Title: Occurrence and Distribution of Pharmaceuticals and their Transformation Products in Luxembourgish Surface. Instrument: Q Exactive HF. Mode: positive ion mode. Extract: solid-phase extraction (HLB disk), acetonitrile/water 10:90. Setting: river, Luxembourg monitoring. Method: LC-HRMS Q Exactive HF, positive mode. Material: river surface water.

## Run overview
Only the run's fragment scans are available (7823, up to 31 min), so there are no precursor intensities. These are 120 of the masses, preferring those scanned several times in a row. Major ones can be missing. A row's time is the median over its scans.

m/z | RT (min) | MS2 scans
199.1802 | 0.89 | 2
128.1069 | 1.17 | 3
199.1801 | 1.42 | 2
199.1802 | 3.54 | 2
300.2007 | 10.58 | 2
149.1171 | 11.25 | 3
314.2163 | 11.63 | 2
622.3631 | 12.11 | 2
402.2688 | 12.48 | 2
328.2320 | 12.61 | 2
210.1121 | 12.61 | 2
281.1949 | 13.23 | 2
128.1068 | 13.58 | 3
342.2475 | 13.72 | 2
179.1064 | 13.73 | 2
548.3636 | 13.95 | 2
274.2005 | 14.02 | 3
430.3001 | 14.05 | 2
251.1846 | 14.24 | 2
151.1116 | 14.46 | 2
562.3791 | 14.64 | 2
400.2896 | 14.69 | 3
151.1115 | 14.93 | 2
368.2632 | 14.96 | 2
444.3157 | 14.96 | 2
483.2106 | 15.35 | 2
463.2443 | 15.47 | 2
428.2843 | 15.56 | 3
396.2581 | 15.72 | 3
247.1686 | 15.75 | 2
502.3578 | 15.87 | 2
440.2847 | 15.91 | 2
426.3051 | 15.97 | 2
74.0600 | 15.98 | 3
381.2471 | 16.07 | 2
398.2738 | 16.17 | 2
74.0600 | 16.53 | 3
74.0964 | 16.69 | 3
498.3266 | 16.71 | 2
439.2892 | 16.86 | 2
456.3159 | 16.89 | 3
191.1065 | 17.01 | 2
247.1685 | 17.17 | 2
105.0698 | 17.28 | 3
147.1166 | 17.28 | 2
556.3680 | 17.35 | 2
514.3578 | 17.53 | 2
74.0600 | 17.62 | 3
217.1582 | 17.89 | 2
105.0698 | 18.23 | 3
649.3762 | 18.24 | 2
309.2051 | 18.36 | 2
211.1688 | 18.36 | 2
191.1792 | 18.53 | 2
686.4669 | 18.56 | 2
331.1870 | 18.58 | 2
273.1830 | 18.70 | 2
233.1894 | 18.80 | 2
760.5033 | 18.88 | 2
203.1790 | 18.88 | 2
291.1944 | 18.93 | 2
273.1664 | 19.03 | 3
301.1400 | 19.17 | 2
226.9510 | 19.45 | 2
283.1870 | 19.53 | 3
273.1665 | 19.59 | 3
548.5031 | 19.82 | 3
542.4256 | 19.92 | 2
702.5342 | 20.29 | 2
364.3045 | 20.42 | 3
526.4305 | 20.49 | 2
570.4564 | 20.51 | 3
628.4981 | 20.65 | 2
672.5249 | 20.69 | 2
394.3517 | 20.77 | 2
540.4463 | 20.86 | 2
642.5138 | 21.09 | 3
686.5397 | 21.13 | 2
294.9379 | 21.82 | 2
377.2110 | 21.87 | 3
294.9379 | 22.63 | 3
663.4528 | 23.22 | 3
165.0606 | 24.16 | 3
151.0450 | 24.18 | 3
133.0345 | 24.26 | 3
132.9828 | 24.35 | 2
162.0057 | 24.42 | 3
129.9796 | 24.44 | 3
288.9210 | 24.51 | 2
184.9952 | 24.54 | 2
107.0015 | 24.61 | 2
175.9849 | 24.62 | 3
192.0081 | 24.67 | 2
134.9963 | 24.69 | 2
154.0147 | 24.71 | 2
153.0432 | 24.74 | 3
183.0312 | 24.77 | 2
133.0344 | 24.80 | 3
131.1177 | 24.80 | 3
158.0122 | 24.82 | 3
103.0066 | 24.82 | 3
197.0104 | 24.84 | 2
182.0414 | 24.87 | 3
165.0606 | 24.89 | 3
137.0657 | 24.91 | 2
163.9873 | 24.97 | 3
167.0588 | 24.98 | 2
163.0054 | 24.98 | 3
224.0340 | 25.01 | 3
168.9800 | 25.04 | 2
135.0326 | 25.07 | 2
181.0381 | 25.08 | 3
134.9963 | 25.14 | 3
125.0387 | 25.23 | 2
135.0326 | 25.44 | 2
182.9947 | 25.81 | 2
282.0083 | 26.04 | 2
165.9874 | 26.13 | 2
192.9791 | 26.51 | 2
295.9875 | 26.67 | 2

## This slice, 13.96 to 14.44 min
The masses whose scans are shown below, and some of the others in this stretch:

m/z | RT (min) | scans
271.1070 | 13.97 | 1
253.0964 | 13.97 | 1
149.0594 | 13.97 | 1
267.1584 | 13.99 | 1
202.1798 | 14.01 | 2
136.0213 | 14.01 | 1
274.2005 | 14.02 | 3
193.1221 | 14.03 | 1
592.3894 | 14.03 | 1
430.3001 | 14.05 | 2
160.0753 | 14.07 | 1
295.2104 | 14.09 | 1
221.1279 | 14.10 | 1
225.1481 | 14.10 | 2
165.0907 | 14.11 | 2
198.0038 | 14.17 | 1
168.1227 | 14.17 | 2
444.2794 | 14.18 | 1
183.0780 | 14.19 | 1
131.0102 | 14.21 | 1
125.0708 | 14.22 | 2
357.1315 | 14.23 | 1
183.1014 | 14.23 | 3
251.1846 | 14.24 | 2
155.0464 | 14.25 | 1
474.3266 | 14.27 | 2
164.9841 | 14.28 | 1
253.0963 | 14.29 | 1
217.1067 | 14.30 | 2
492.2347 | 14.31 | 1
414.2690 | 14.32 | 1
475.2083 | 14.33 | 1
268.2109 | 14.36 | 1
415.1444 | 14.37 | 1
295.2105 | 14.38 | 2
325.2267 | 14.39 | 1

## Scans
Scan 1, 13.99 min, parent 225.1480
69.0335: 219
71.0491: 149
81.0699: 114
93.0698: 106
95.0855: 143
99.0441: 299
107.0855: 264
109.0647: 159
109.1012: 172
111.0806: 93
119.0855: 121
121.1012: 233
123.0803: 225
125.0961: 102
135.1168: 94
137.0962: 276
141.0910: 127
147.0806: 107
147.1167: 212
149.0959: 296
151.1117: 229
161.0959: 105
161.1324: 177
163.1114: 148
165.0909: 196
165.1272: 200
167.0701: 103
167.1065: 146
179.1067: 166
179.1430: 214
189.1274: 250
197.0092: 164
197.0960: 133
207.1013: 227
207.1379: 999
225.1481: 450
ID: C13H21O3+; most likely C13H20O3 as [M+H]+. No structure assigned. (p = 0.91)

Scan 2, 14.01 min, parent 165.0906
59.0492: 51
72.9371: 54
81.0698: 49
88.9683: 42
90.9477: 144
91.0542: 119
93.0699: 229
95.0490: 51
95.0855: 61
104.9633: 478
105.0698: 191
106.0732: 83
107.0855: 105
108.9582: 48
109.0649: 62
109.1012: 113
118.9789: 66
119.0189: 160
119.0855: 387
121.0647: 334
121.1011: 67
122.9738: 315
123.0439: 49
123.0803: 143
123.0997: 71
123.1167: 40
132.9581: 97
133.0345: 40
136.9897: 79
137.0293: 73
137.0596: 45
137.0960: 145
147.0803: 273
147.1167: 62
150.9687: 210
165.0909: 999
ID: Precursor loses H2O to 147.0803, CO to 137.0960, CH2O2 to 119.0855, C2H4O2 to 105.0698. Composition C10H13O2+; not identified further. May be an in-source fragment. (p = 0.99)

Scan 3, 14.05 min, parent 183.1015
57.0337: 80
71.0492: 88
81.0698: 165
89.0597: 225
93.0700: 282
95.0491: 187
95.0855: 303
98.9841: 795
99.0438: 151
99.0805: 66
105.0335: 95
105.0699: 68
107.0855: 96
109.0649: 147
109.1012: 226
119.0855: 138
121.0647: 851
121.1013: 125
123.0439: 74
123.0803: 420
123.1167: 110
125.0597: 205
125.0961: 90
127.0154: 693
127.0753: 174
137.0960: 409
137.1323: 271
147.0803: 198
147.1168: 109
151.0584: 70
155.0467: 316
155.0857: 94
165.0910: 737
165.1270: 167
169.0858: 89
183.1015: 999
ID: Precursor loses H2O to 165.0910, CH2O2 to 137.0960, C2H4O2 to 123.0803, C2H2O3 to 109.1012. C10H15O3+; most likely C10H14O3 as [M+H]+. No structure assigned. (p = 0.81)

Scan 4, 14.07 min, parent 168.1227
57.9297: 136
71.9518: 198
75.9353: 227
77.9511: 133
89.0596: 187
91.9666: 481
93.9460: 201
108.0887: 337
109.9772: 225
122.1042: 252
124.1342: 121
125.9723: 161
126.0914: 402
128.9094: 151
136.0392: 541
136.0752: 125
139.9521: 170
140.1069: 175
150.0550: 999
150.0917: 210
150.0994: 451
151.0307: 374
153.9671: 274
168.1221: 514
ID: Tentative composition C6H18NO4+. Another ion of the same compound would help confirm this.

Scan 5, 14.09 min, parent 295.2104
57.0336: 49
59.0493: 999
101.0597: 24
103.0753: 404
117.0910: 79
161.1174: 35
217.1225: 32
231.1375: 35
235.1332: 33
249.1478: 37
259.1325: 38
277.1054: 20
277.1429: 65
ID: C14H31O6+; most likely C14H30O6 as [M+H]+. No structure assigned. (p = 0.97). Class: Organooxygen compounds.
Candidates for C14H30O6 [M+H]+, with the chance of each:
  0.13 CC(O)COC(C)COC(C)COC(C)COCCO (in silico)
  0.87 other

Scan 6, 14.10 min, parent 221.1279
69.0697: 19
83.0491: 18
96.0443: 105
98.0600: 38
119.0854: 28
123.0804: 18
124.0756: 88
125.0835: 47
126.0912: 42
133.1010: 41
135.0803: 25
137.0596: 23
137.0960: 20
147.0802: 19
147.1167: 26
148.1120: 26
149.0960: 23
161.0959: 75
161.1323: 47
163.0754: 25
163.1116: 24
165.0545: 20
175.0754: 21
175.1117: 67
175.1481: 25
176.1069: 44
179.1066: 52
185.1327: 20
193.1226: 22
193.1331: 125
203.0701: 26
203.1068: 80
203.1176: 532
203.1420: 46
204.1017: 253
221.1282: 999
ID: C12H17N2O2+; most likely C12H16N2O2 as [M+H]+. No structure assigned. (p = 0.86)

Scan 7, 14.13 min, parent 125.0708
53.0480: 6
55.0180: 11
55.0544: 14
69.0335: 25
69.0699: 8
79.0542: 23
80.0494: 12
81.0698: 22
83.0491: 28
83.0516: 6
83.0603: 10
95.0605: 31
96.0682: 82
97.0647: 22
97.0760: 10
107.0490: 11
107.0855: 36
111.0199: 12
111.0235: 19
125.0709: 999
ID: Precursor loses CO to 97.0760, CH2O to 95.0605, C2H2O to 83.0603, CH3NO to 80.0494. C6H9N2O+; most likely C6H8N2O as [M+H]+. No structure assigned. (p = 0.85).
Candidates for C6H8N2O [M+H]+, with the chance of each:
  0.23 Cn1cnc(CC=O)c1
  0.07 2-(3-methylimidazol-4-yl)acetaldehyde, Cn1cncc1CC=O
  0.70 other

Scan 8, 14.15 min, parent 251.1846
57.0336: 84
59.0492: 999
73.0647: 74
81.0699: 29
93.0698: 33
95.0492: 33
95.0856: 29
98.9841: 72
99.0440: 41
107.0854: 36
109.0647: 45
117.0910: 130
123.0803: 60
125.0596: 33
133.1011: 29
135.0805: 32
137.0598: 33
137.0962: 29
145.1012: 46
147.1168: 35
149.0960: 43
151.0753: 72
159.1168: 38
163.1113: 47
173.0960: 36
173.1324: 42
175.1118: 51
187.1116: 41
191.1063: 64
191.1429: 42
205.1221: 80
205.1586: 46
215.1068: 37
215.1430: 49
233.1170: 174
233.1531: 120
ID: C12H27O5+; most likely C12H26O5 as [M+H]+. No structure assigned. (p = 0.95). Class: Organooxygen compounds.
Candidates for C12H26O5 [M+H]+, with the chance of each:
  0.43 Tetrapropylene glycol, CC(O)COC(C)COC(C)COC(C)CO
  0.04 1-[1-[2-(2-methoxypropoxy)ethoxy]propan-2-yloxy]propan-2-ol, COC(C)COCCOCC(C)OCC(C)O
  0.04 CC(O)COC(C)COCC(C)OCC(C)O
  0.49 other

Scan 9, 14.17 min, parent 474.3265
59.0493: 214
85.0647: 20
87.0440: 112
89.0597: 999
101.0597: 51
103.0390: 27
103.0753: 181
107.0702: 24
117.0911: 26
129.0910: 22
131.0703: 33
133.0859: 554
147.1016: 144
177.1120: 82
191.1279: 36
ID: C21H48NO10+; most likely C21H44O10 as [M+NH4]+. No structure assigned. (p = 0.99). Class: Organooxygen compounds.
Candidates for C21H44O10 [M+NH4]+, with the chance of each:
  0.12 CCOCCOCCOCCOCCOCCOCCOCCOCCOCCOC
  0.88 other

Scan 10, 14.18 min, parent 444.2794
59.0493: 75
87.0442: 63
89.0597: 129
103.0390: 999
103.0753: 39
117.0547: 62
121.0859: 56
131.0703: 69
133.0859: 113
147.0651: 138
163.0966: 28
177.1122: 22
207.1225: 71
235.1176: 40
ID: C19H42NO10+; most likely C19H38O10 as [M+NH4]+. No structure assigned. (p = 0.98). Class: Carboxylic acids and derivatives.
Candidates for C19H38O10 [M+NH4]+, with the chance of each:
  0.16 CC(C)(C)OC(=O)COCCOCCOCCOCCOCCOCCOCO (in silico)
  0.84 other

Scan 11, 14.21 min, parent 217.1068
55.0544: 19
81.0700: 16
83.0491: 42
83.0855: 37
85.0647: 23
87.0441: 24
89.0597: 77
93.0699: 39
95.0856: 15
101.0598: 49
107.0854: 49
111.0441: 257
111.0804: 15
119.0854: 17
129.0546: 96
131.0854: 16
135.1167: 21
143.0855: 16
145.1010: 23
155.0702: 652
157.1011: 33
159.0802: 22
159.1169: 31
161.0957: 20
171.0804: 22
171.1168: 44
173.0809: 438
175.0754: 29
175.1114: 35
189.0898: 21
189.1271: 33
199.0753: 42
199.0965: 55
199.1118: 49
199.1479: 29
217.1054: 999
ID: Small ions: 107.0854 C8H11+, 101.0598 C5H9O2+, 93.0699 C7H9+, 89.0597 C4H9O2+, 83.0855 C6H11+. Formula candidates: C10H17O5+, score 0.90. The first would be C10H16O5 as [M+H]+.

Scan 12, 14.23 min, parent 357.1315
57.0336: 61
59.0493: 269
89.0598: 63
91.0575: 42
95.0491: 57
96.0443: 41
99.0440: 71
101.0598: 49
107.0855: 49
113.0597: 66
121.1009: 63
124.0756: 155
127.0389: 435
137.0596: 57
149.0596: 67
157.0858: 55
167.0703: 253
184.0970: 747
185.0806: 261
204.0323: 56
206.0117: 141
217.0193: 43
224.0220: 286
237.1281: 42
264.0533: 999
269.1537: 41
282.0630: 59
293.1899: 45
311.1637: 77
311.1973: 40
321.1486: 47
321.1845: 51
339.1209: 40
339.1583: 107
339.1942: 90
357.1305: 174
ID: Tentative: topiramate (C12H21NO8S, [M+NH4]+), C12OC(C)(C)OC1(COS(N)(=O)=O)OCC1OC(C)(C)OC12, or a close isomer. Class: Dioxolopyrans.

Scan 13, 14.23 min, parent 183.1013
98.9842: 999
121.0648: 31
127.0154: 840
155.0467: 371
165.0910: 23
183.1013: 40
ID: Composition C10H15O3+; not identified further. This scan alone may not settle the call. Some main peaks are unassigned, so the spectrum may be mixed.

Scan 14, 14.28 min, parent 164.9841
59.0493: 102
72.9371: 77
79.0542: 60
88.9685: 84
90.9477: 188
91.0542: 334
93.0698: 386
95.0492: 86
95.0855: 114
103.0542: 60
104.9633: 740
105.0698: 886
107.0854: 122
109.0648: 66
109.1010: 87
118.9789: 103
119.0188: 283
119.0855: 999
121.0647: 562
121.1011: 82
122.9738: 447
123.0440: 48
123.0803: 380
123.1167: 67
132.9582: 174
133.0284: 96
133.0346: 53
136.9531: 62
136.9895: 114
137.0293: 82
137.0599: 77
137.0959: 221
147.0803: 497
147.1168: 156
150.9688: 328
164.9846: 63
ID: Likely iron adduct ion: FeC3H9O4+. This scan alone may not settle the call. (p = 0.95)

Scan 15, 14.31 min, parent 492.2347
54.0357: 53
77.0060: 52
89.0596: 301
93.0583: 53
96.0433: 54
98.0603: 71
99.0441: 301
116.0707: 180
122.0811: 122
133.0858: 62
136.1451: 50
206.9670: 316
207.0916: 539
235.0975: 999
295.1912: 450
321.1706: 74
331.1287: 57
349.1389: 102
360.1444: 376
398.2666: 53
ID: Tentative composition C25H30N7O4+. Another ion of the same compound would help confirm this. (p = 0.83)

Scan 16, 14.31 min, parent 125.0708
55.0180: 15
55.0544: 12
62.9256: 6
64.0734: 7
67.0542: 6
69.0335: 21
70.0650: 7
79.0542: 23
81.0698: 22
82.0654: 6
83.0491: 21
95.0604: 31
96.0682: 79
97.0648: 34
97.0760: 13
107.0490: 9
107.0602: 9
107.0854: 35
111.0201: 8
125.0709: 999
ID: Precursor loses H2O to 107.0602, CO to 97.0760, CH2O to 95.0604. C6H9N2O+; most likely C6H8N2O as [M+H]+. No structure assigned. (p = 0.84).
Candidates for C6H8N2O [M+H]+, with the chance of each:
  0.23 Cn1cnc(CC=O)c1
  0.07 2-(3-methylimidazol-4-yl)acetaldehyde, Cn1cncc1CC=O
  0.70 other

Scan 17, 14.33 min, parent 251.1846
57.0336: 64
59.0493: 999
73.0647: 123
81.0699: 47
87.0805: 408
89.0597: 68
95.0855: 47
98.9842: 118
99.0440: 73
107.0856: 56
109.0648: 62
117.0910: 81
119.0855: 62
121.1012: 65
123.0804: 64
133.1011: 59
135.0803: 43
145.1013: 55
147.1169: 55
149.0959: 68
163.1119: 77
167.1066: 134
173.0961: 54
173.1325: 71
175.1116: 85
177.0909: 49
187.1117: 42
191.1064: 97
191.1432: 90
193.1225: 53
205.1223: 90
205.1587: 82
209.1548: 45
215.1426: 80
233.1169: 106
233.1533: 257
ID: Tentative composition C12H27O5+. (p = 0.58).
Candidates for C12H26O5 [M+H]+, with the chance of each:
  0.21 Tetrapropylene glycol, CC(O)COC(C)COC(C)COC(C)CO
  0.07 CC(O)COC(C)COCC(C)OCC(C)O
  0.04 1-[3-[3-(2-hydroxypropoxy)propoxy]propoxy]propan-2-ol, CC(O)COCCCOCCCOCC(C)O
  0.68 other

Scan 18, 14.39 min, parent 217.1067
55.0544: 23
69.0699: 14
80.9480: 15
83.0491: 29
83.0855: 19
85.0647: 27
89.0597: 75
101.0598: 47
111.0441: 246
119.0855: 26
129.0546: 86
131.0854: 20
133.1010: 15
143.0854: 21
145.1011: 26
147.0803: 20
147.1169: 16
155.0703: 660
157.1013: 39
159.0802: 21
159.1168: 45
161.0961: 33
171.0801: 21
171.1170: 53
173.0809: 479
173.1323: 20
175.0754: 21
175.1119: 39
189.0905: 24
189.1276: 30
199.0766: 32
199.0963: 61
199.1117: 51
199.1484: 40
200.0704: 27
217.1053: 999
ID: Small ions: 101.0598 C5H9O2+, 89.0597 C4H9O2+. Formula candidates: C10H17O5+, score 0.88. The first would be C10H16O5 as [M+H]+.

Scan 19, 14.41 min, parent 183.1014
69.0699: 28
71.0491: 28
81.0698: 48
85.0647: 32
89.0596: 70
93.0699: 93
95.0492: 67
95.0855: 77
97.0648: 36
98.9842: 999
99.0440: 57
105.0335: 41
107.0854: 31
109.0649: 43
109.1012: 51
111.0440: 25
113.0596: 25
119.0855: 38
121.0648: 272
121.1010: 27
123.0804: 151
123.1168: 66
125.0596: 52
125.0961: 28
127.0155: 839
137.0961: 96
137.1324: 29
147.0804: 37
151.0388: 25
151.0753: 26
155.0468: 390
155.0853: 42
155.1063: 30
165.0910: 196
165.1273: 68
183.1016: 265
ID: Precursor loses H2O to 165.0910, C2H4O2 to 123.0804. C10H15O3+; most likely C10H14O3 as [M+H]+. No structure assigned. Some main peaks are unassigned, so the spectrum may be mixed.

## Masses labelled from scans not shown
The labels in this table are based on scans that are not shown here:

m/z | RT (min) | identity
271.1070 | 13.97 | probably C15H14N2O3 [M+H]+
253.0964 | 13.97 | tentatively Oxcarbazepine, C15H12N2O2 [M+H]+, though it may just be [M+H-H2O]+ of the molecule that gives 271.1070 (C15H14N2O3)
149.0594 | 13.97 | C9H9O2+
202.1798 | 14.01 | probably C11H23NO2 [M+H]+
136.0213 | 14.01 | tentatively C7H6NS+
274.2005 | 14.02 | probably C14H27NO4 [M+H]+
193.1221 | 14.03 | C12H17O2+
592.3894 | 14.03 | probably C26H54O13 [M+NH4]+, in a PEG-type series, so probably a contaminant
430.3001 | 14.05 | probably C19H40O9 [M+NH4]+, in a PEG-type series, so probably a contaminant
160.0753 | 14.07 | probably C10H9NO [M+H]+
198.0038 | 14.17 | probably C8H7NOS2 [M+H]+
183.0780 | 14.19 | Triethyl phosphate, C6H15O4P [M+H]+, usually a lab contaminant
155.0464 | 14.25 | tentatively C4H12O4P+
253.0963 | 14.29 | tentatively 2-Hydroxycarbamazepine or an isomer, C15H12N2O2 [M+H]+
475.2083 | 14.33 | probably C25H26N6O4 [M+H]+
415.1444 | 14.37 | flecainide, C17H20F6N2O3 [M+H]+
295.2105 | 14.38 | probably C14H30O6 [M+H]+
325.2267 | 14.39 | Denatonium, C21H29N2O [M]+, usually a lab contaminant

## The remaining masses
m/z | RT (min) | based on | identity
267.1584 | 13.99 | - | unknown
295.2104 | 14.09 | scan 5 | probably C14H30O6 [M+H]+
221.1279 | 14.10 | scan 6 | probably C12H16N2O2 [M+H]+
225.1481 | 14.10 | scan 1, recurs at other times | probably C13H20O3 [M+H]+ (perhaps background, or a peak's tail)
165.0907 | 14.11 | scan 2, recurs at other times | C10H13O2+ (perhaps background, or a peak's tail)
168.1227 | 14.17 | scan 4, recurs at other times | tentatively C6H18NO4+ (perhaps background, or a peak's tail)
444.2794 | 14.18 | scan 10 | probably C19H38O10 [M+NH4]+
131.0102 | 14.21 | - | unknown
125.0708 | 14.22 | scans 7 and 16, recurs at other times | probably C6H8N2O [M+H]+ (perhaps background, or a peak's tail)
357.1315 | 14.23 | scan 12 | tentatively topiramate or an isomer, C12H21NO8S [M+NH4]+
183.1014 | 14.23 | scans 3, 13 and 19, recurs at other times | probably C10H14O3 [M+H]+ (perhaps background, or a peak's tail)
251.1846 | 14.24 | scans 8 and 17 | probably C12H26O5 [M+H]+
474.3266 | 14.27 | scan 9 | probably C21H44O10 [M+NH4]+, in a PEG-type series, so probably a contaminant
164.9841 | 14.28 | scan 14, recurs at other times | probably an iron adduct ion (perhaps background, or a peak's tail)
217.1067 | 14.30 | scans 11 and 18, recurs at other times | unknown (perhaps background, or a peak's tail)
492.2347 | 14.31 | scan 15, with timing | probably [M+NH4]+ of the molecule that gives 475.2083 (C25H26N6O4)
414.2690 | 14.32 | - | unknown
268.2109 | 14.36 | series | likely an ethoxylated polymer, one of a series with steps of C2H4O

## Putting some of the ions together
- At 14.33 min, 2 masses probably come from one molecule, C25H26N6O4: 475.2083 [M+H]+ and 492.2347 [M+NH4]+.